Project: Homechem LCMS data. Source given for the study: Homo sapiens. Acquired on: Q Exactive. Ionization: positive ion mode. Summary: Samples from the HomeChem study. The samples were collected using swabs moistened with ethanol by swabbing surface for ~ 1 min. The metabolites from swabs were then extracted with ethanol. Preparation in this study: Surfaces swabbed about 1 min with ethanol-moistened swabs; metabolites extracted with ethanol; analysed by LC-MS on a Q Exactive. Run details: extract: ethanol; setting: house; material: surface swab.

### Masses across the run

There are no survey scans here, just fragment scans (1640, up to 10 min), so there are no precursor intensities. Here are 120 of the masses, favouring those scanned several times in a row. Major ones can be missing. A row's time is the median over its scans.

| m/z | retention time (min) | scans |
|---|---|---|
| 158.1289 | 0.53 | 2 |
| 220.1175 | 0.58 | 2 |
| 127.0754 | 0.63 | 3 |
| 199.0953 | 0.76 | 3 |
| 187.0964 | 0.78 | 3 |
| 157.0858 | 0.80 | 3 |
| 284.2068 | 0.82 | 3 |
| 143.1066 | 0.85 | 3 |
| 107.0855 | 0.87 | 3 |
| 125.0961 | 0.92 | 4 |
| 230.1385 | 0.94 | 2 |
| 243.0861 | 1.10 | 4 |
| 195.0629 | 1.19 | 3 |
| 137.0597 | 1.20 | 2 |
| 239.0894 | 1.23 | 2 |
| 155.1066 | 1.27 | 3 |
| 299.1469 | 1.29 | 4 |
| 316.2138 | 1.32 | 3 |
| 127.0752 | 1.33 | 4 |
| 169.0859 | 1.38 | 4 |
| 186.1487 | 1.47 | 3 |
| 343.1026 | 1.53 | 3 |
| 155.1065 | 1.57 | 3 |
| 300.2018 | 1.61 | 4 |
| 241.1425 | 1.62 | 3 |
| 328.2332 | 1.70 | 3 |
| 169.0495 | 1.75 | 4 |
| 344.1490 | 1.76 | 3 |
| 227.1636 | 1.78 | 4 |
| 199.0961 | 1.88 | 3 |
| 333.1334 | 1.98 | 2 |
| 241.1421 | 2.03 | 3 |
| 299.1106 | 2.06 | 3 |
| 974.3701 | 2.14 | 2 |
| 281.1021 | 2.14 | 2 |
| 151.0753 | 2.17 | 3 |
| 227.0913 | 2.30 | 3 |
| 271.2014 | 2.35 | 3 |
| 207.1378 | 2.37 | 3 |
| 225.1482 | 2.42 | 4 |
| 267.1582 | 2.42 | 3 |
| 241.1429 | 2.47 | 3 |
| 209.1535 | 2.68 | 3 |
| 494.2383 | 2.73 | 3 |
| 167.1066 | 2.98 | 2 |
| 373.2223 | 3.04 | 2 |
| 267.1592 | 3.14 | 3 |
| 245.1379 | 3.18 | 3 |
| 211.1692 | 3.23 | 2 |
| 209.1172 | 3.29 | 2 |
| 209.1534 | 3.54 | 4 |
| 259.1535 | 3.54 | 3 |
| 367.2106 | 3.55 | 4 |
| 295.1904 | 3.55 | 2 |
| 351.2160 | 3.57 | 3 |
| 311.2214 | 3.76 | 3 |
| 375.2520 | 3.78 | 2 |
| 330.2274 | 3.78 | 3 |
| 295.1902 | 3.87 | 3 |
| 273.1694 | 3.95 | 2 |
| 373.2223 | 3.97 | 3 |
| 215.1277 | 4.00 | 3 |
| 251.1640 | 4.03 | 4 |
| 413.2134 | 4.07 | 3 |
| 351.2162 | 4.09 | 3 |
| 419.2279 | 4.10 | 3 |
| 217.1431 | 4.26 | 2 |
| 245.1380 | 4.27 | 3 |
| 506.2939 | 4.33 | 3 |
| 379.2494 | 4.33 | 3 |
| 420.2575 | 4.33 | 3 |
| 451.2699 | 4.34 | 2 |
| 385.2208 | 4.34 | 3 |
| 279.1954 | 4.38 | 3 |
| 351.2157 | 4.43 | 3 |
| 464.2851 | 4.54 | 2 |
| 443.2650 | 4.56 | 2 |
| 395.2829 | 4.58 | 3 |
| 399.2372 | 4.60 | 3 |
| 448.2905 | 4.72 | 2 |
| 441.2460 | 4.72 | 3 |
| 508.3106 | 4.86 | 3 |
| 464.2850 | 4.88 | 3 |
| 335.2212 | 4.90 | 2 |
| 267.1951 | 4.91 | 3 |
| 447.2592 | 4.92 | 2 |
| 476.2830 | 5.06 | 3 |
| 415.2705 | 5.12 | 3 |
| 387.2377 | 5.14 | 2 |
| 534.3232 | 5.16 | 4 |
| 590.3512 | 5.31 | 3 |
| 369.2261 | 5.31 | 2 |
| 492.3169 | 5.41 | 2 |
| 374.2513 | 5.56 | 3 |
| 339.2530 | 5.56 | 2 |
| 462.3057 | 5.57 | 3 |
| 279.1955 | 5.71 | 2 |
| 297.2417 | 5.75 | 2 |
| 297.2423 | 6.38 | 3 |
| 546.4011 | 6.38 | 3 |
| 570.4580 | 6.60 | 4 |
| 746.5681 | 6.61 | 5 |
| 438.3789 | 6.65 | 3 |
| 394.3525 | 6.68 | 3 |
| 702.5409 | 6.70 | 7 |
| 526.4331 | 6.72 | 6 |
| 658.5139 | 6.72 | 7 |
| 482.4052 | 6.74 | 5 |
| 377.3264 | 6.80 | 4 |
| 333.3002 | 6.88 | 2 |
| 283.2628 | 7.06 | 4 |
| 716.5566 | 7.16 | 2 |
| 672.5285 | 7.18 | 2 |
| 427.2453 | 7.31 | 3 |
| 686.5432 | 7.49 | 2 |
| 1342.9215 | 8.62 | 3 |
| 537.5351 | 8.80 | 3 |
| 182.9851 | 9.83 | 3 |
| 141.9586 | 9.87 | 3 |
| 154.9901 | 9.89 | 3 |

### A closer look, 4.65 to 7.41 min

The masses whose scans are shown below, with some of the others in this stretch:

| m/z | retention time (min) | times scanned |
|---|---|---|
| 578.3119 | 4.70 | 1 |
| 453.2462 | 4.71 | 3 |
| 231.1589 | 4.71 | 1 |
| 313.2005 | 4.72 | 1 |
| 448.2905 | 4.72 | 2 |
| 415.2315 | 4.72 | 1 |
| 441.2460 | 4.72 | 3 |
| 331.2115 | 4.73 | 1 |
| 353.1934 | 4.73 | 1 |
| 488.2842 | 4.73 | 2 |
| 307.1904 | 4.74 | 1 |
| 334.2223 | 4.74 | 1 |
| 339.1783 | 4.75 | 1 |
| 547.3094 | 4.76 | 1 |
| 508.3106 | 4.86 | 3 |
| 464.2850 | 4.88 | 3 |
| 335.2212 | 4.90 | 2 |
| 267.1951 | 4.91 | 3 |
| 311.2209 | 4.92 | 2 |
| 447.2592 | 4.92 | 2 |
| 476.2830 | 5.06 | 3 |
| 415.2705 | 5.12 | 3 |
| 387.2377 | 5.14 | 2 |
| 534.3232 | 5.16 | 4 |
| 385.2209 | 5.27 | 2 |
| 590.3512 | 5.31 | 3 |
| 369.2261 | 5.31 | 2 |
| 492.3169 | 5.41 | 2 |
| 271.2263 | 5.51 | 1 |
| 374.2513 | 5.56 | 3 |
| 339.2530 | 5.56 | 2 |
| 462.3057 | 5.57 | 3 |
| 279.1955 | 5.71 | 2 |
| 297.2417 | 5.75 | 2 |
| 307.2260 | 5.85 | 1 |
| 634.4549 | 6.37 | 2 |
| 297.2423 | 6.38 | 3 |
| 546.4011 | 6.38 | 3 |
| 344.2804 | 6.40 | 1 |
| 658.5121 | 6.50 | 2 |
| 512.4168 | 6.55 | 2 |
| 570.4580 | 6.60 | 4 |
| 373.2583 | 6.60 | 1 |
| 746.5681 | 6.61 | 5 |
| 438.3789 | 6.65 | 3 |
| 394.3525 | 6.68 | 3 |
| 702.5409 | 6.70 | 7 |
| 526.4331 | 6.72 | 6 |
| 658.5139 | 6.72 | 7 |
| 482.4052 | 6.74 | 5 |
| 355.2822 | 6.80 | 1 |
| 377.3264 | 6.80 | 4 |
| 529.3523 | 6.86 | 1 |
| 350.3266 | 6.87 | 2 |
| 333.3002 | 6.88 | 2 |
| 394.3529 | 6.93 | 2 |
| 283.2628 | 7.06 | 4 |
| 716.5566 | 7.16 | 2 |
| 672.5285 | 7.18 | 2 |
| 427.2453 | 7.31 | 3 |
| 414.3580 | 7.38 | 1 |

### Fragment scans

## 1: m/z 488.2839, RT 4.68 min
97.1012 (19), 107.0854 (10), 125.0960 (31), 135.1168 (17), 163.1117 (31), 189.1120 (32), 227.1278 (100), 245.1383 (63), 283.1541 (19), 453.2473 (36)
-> Losses from the precursor: H2O + NH3 to 453.2473. Small ions: 163.1117 C11H15O+, 135.1168 C10H15+, 107.0854 C8H11+, 97.1012 C7H13+. Tentative formulas, best first: C24H42NO9+ 0.31. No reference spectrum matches.

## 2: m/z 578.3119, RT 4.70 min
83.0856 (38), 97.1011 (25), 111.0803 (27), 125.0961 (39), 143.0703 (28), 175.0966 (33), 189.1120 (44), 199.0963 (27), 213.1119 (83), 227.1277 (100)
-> Small ions: 143.0703 C7H11O3+, 111.0803 C7H11O+, 97.1011 C7H13+, 83.0856 C6H11+. Tentative formulas, best first: C29H49NNaO7S+ 0.10. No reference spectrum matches.

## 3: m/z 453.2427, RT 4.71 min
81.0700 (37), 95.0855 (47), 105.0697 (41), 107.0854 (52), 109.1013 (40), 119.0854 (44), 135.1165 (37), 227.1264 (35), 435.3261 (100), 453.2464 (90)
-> Small ions: 135.1165 C10H15+, 119.0854 C9H11+, 109.1013 C8H13+, 107.0854 C8H11+, 105.0697 C8H9+, 95.0855 C7H11+, 81.0700 C6H9+. No confident formula. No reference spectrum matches.

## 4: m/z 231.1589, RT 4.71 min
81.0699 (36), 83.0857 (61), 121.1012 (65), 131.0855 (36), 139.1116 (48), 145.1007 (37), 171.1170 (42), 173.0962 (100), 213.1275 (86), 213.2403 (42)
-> C12H23O4+; most likely C12H22O4 as [M+H]+. No structure assigned. Estimated probability 0.94.
Annotated peaks: 81.0699: C6H9+; 83.0857: C6H11+; 131.0855: C10H11+; 139.1116: C9H15O+ (loss of C3H8O3); 145.1007: C11H13+

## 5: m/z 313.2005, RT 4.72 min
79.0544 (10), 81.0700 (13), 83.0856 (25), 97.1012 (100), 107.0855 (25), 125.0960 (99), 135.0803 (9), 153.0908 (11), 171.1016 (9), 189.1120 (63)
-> Tentative composition C17H29O5+. Estimated probability 0.88.
Annotated peaks: 79.0544: C6H7+; 81.0700: C6H9+; 83.0856: C6H11+; 97.1012: C7H13+; 107.0855: C8H11+; 153.0908: C9H13O2+; 171.1016: C9H15O3+; 189.1120: C9H17O4+

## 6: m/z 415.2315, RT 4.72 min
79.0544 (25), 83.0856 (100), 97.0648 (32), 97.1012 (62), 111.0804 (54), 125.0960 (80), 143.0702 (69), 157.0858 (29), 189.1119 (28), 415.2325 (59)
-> Tentative composition C21H35O8+. Estimated probability 0.58.
Annotated peaks: 79.0544: C6H7+; 83.0856: C6H11+; 97.0648: C6H9O+; 97.1012: C7H13+; 111.0804: C7H11O+; 143.0702: C7H11O3+; 157.0858: C8H13O3+; 189.1119: C9H17O4+; 415.2325: C21H35O8+ precursor

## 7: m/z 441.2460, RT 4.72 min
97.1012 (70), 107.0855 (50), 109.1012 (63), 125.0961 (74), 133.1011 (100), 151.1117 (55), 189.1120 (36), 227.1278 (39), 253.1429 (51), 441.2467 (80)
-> Tentative composition C23H37O8+. Possibly formed in the source. Estimated probability 0.60.
Annotated peaks: 97.1012: C7H13+; 107.0855: C8H11+; 109.1012: C8H13+; 133.1011: C10H13+; 151.1117: C10H15O+; 189.1120: C9H17O4+; 227.1278: C12H19O4+; 253.1429: C14H21O4+; 441.2467: C23H37O8+ precursor

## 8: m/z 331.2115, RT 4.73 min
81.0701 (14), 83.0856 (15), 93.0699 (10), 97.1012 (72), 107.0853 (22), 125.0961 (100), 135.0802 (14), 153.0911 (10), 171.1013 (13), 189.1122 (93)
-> C17H31O6+; most likely C17H30O6 as [M+H]+. No structure assigned. Estimated probability 0.87.
Annotated peaks: 81.0701: C6H9+; 83.0856: C6H11+; 93.0699: C7H9+; 97.1012: C7H13+; 107.0853: C8H11+; 153.0911: C9H13O2+; 171.1013: C9H15O3+; 189.1122: C9H17O4+

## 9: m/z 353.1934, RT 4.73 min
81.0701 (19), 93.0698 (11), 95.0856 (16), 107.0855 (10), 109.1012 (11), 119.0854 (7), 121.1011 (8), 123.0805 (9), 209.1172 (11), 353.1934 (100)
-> Comes out with scan 8, and the two masses fit one molecule, C17H30O6, as [M+H]+ there and [M+Na]+ here. That would make the ion C17H30NaO6+.
Annotated peaks: 81.0701: C6H9+; 93.0698: C7H9+; 95.0856: C7H11+; 107.0855: C8H11+; 109.1012: C8H13+; 119.0854: C9H11+; 123.0805: C8H11O+; 209.1172: C12H17O3+; 353.1934: C17H30NaO6+ precursor

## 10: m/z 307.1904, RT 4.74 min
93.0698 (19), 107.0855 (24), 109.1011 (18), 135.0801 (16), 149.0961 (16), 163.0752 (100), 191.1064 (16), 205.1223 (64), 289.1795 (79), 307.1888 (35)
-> Tentatively the lipid FA 18:5;O2 (C18H26O4, [M+H]+). Estimated probability 0.66.
Annotated peaks: 93.0698: C7H9+; 107.0855: C8H11+; 109.1011: C8H13+; 149.0961: C10H13O+; 163.0752: C10H11O2+; 191.1064: C12H15O2+; 205.1223: C13H17O2+; 289.1795: C18H25O3+ (loss of H2O); 307.1888: C18H27O4+ precursor

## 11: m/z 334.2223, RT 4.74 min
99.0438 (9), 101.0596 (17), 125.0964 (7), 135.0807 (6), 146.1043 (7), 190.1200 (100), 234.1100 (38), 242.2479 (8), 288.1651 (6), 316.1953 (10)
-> Tentative composition C16H32NO6+. This ion alone may not settle the call. Estimated probability 0.62.
Annotated peaks: 99.0438: C5H7O2+; 101.0596: C5H9O2+

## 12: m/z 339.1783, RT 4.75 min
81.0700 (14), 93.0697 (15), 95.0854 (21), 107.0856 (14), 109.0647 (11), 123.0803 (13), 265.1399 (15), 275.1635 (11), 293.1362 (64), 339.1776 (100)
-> Losses from the precursor: C2H6O to 293.1362. Small ions: 123.0803 C8H11O+, 109.0647 C7H9O+, 107.0856 C8H11+, 95.0854 C7H11+, 93.0697 C7H9+, 81.0700 C6H9+. Tentative formulas, best first: C16H26F3O4+ 0.22; C16H28NaO6+ 0.09. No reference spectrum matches.

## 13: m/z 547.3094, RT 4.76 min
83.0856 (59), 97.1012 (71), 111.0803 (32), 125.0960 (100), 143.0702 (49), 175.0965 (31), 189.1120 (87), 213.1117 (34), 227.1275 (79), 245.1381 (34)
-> Tentative composition C27H47O11+.
Annotated peaks: 83.0856: C6H11+; 97.1012: C7H13+; 111.0803: C7H11O+; 143.0702: C7H11O3+; 175.0965: C8H15O4+; 189.1120: C9H17O4+; 213.1117: C11H17O4+; 227.1275: C12H19O4+; 245.1381: C12H21O5+

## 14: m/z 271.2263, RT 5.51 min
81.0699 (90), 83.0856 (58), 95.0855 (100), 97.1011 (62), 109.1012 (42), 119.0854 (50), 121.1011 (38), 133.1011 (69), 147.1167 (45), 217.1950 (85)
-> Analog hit: 8-hydroxy-8-(3-octyloxiran-2-yl)octanoic acid | CCCCCCCCC1OC1C(O)CCCCCCC(=O)O | [M+H]+ | delta -44.0262 | -C2H4O. So [M+H]+ of C16H30O3. The link is tentative.
Annotated peaks: 81.0699: C6H9+; 83.0856: C6H11+; 95.0855: C7H11+; 97.1011: C7H13+; 109.1012: C8H13+; 119.0854: C9H11+; 147.1167: C11H15+; 217.1950: C16H25+ (loss of 3 H2O)

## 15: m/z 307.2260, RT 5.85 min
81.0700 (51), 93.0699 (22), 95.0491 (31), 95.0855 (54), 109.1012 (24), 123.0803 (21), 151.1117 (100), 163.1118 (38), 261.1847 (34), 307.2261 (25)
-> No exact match. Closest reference: FA 18:2;O ([M+H-H2O]+ 279.2319), shifted by +27.9949 (+CO). Ion formula C19H31O3+. The formula is firmer than the structure.
Annotated peaks: 81.0700: C6H9+; 93.0699: C7H9+; 95.0491: C6H7O+; 95.0855: C7H11+; 109.1012: C8H13+; 123.0803: C8H11O+; 151.1117: C10H15O+; 163.1118: C11H15O+; 307.2261: C19H31O3+ precursor

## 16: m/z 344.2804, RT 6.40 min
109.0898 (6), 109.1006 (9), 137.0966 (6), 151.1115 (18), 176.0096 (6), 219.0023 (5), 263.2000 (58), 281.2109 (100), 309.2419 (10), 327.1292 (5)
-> C19H38NO4+; most likely C19H34O4 as [M+NH4]+. No structure assigned. Estimated probability 0.89.
Annotated peaks: 109.1006: C8H13+; 137.0966: C9H13O+; 151.1115: C10H15O+; 263.2000: C17H27O2+; 281.2109: C17H29O3+; 309.2419: C19H33O3+ (loss of H2O + NH3)

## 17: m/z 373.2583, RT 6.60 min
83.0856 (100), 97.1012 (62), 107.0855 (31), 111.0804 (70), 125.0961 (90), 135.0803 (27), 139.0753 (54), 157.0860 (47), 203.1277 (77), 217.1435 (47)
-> C20H37O6+; most likely C20H36O6 as [M+H]+. No structure assigned. Estimated probability 0.82.
Annotated peaks: 83.0856: C6H11+; 97.1012: C7H13+; 107.0855: C8H11+; 111.0804: C7H11O+; 139.0753: C8H11O2+; 157.0860: C8H13O3+; 203.1277: C10H19O4+; 217.1435: C11H21O4+

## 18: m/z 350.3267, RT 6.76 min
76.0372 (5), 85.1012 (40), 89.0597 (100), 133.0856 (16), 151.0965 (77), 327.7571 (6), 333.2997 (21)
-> Tentatively 2-[2-(2-tridecoxyethoxy)ethoxy]ethanol, CCCCCCCCCCCCCOCCOCCOCCO or a related isomer (C19H40O4, [M+NH4]+). Estimated probability 0.57. Likely class: Organooxygen compounds.
Annotated peaks: 85.1012: C6H13+; 151.0965: C6H15O4+; 333.2997: C19H41O4+ (loss of NH3)

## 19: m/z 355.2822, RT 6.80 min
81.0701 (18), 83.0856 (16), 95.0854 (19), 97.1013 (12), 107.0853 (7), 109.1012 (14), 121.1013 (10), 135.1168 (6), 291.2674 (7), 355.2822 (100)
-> Comes out with scan 18, and together they fit one molecule, C19H40O4, as [M+NH4]+ there and [M+Na]+ here. Going by this scan only: C21H39O4+; most likely C21H38O4 as [M+H]+. No structure assigned. Estimated probability 0.93.
Annotated peaks: 81.0701: C6H9+; 83.0856: C6H11+; 95.0854: C7H11+; 97.1013: C7H13+; 107.0853: C8H11+; 109.1012: C8H13+; 135.1168: C10H15+; 291.2674: C20H35O+ (loss of CH2O2 + H2O); 355.2822: C21H39O4+ precursor

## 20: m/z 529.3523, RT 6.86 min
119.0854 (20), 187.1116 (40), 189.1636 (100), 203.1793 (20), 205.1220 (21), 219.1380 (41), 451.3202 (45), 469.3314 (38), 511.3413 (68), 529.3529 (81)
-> Formula only (level 4): ion C32H49O6+; adduct uncertain.
Annotated peaks: 119.0854: C9H11+; 187.1116: C13H15O+; 189.1636: C14H21+; 203.1793: C15H23+; 205.1220: C13H17O2+; 219.1380: C14H19O2+; 451.3202: C30H43O3+ (loss of C2H6O3); 469.3314: C30H45O4+ (loss of C2H4O2); 511.3413: C32H47O5+ (loss of H2O); 529.3529: C32H49O6+ precursor

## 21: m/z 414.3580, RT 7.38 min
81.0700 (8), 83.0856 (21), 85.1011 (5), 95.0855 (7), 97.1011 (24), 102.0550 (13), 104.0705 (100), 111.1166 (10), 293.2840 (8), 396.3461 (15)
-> Ion formula C24H48NO4+; adduct and structure open. Estimated probability 1.00.
Annotated peaks: 81.0700: C6H9+; 83.0856: C6H11+; 85.1011: C6H13+; 95.0855: C7H11+; 97.1011: C7H13+; 102.0550: C4H8NO2+; 104.0705: C4H10NO2+; 111.1166: C8H15+; 293.2840: C20H37O+; 396.3461: C24H46NO3+ (loss of H2O)

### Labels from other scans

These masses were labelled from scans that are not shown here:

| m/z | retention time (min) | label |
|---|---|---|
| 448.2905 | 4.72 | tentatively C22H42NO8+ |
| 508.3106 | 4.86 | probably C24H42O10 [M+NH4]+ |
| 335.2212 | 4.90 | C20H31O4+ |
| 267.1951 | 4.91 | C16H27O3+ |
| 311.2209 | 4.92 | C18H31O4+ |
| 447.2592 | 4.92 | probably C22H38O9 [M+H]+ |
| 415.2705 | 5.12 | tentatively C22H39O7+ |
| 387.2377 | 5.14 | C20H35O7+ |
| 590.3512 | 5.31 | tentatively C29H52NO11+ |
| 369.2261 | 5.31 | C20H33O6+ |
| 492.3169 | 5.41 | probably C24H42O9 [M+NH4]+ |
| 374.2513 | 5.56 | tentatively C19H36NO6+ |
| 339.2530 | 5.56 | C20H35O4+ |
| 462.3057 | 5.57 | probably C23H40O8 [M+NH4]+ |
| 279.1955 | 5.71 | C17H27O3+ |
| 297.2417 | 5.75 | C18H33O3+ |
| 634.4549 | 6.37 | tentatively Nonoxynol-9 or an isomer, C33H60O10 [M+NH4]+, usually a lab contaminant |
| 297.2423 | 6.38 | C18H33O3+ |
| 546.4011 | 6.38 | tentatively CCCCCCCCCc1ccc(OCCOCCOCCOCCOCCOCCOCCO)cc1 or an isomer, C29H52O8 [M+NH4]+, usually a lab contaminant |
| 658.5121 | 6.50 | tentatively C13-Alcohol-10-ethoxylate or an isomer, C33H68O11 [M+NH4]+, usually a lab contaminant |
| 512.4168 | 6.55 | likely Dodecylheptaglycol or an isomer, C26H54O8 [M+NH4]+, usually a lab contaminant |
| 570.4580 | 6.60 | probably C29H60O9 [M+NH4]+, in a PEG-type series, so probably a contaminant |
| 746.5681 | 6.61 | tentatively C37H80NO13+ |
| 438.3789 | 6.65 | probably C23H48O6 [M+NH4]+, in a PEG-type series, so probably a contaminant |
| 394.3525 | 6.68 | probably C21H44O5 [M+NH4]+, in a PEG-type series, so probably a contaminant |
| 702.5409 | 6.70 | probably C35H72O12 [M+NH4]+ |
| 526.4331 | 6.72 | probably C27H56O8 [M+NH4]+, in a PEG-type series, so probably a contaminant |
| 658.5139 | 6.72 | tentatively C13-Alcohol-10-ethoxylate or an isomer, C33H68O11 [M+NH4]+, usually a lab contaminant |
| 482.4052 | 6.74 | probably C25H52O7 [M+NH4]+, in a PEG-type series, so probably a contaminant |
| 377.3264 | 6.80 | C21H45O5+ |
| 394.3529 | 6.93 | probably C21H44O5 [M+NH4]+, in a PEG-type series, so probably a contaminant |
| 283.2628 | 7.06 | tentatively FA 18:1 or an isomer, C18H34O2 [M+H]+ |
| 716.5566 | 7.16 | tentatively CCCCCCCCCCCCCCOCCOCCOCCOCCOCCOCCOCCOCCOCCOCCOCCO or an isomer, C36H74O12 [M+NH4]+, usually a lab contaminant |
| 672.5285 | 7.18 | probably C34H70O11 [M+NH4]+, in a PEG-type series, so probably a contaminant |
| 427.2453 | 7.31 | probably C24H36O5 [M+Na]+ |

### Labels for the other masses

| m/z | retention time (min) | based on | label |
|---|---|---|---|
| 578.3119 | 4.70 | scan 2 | not assigned |
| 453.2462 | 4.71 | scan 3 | not assigned |
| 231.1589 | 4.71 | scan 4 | probably C12H22O4 [M+H]+ |
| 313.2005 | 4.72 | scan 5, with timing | probably [M+H-H2O]+ of the molecule that gives 331.2115 (C17H30O6) |
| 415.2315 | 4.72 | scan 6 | tentatively C21H35O8+ |
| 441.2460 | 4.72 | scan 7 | tentatively C23H37O8+ |
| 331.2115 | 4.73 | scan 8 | probably C17H30O6 [M+H]+ |
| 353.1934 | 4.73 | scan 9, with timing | probably [M+Na]+ of the molecule that gives 331.2115 (C17H30O6) |
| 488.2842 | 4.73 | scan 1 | not assigned |
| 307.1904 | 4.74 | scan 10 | tentatively FA 18:5;O2, C18H26O4 [M+H]+ |
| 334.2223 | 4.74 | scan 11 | tentatively C16H32NO6+ |
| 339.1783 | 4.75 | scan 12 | not assigned |
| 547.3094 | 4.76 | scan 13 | tentatively C27H47O11+ |
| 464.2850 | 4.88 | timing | probably [M+NH4]+ of the molecule that gives 447.2592 (C22H38O9) |
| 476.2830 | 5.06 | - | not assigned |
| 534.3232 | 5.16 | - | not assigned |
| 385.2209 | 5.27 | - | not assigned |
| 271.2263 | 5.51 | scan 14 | probably C16H30O3 [M+H]+ |
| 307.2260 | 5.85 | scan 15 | C19H31O3+ |
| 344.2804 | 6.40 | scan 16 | probably C19H34O4 [M+NH4]+ |
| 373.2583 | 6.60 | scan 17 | probably C20H36O6 [M+H]+ |
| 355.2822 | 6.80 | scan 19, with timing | probably C21H38O4 [M+H]+, though it may just be [M+Na]+ of the molecule that gives 350.3266 (tentatively 2-[2-(2-tridecoxyethoxy)ethoxy]ethanol or an isomer), usually a lab contaminant |
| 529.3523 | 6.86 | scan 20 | C32H49O6+ |
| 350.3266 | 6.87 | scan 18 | tentatively 2-[2-(2-tridecoxyethoxy)ethoxy]ethanol or an isomer, C19H40O4 [M+NH4]+, usually a lab contaminant |
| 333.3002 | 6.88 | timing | probably [M+H]+ of the molecule that gives 350.3266 (tentatively 2-[2-(2-tridecoxyethoxy)ethoxy]ethanol or an isomer), usually a lab contaminant |
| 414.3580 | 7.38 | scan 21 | C24H48NO4+ |

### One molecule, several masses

- At 4.73 min, 3 masses probably come from one molecule, C17H30O6: 331.2115 [M+H]+, 353.1934 [M+Na]+ and 313.2005 [M+H-H2O]+.
- At 4.92 min, 2 masses probably come from one molecule, C22H38O9: 447.2592 [M+H]+ and 464.2850 [M+NH4]+.
- At 6.87 min, 2 masses probably come from one molecule, tentatively 2-[2-(2-tridecoxyethoxy)ethoxy]ethanol or an isomer (C19H40O4), usually a lab contaminant: 350.3266 [M+NH4]+ and 333.3002 [M+H]+.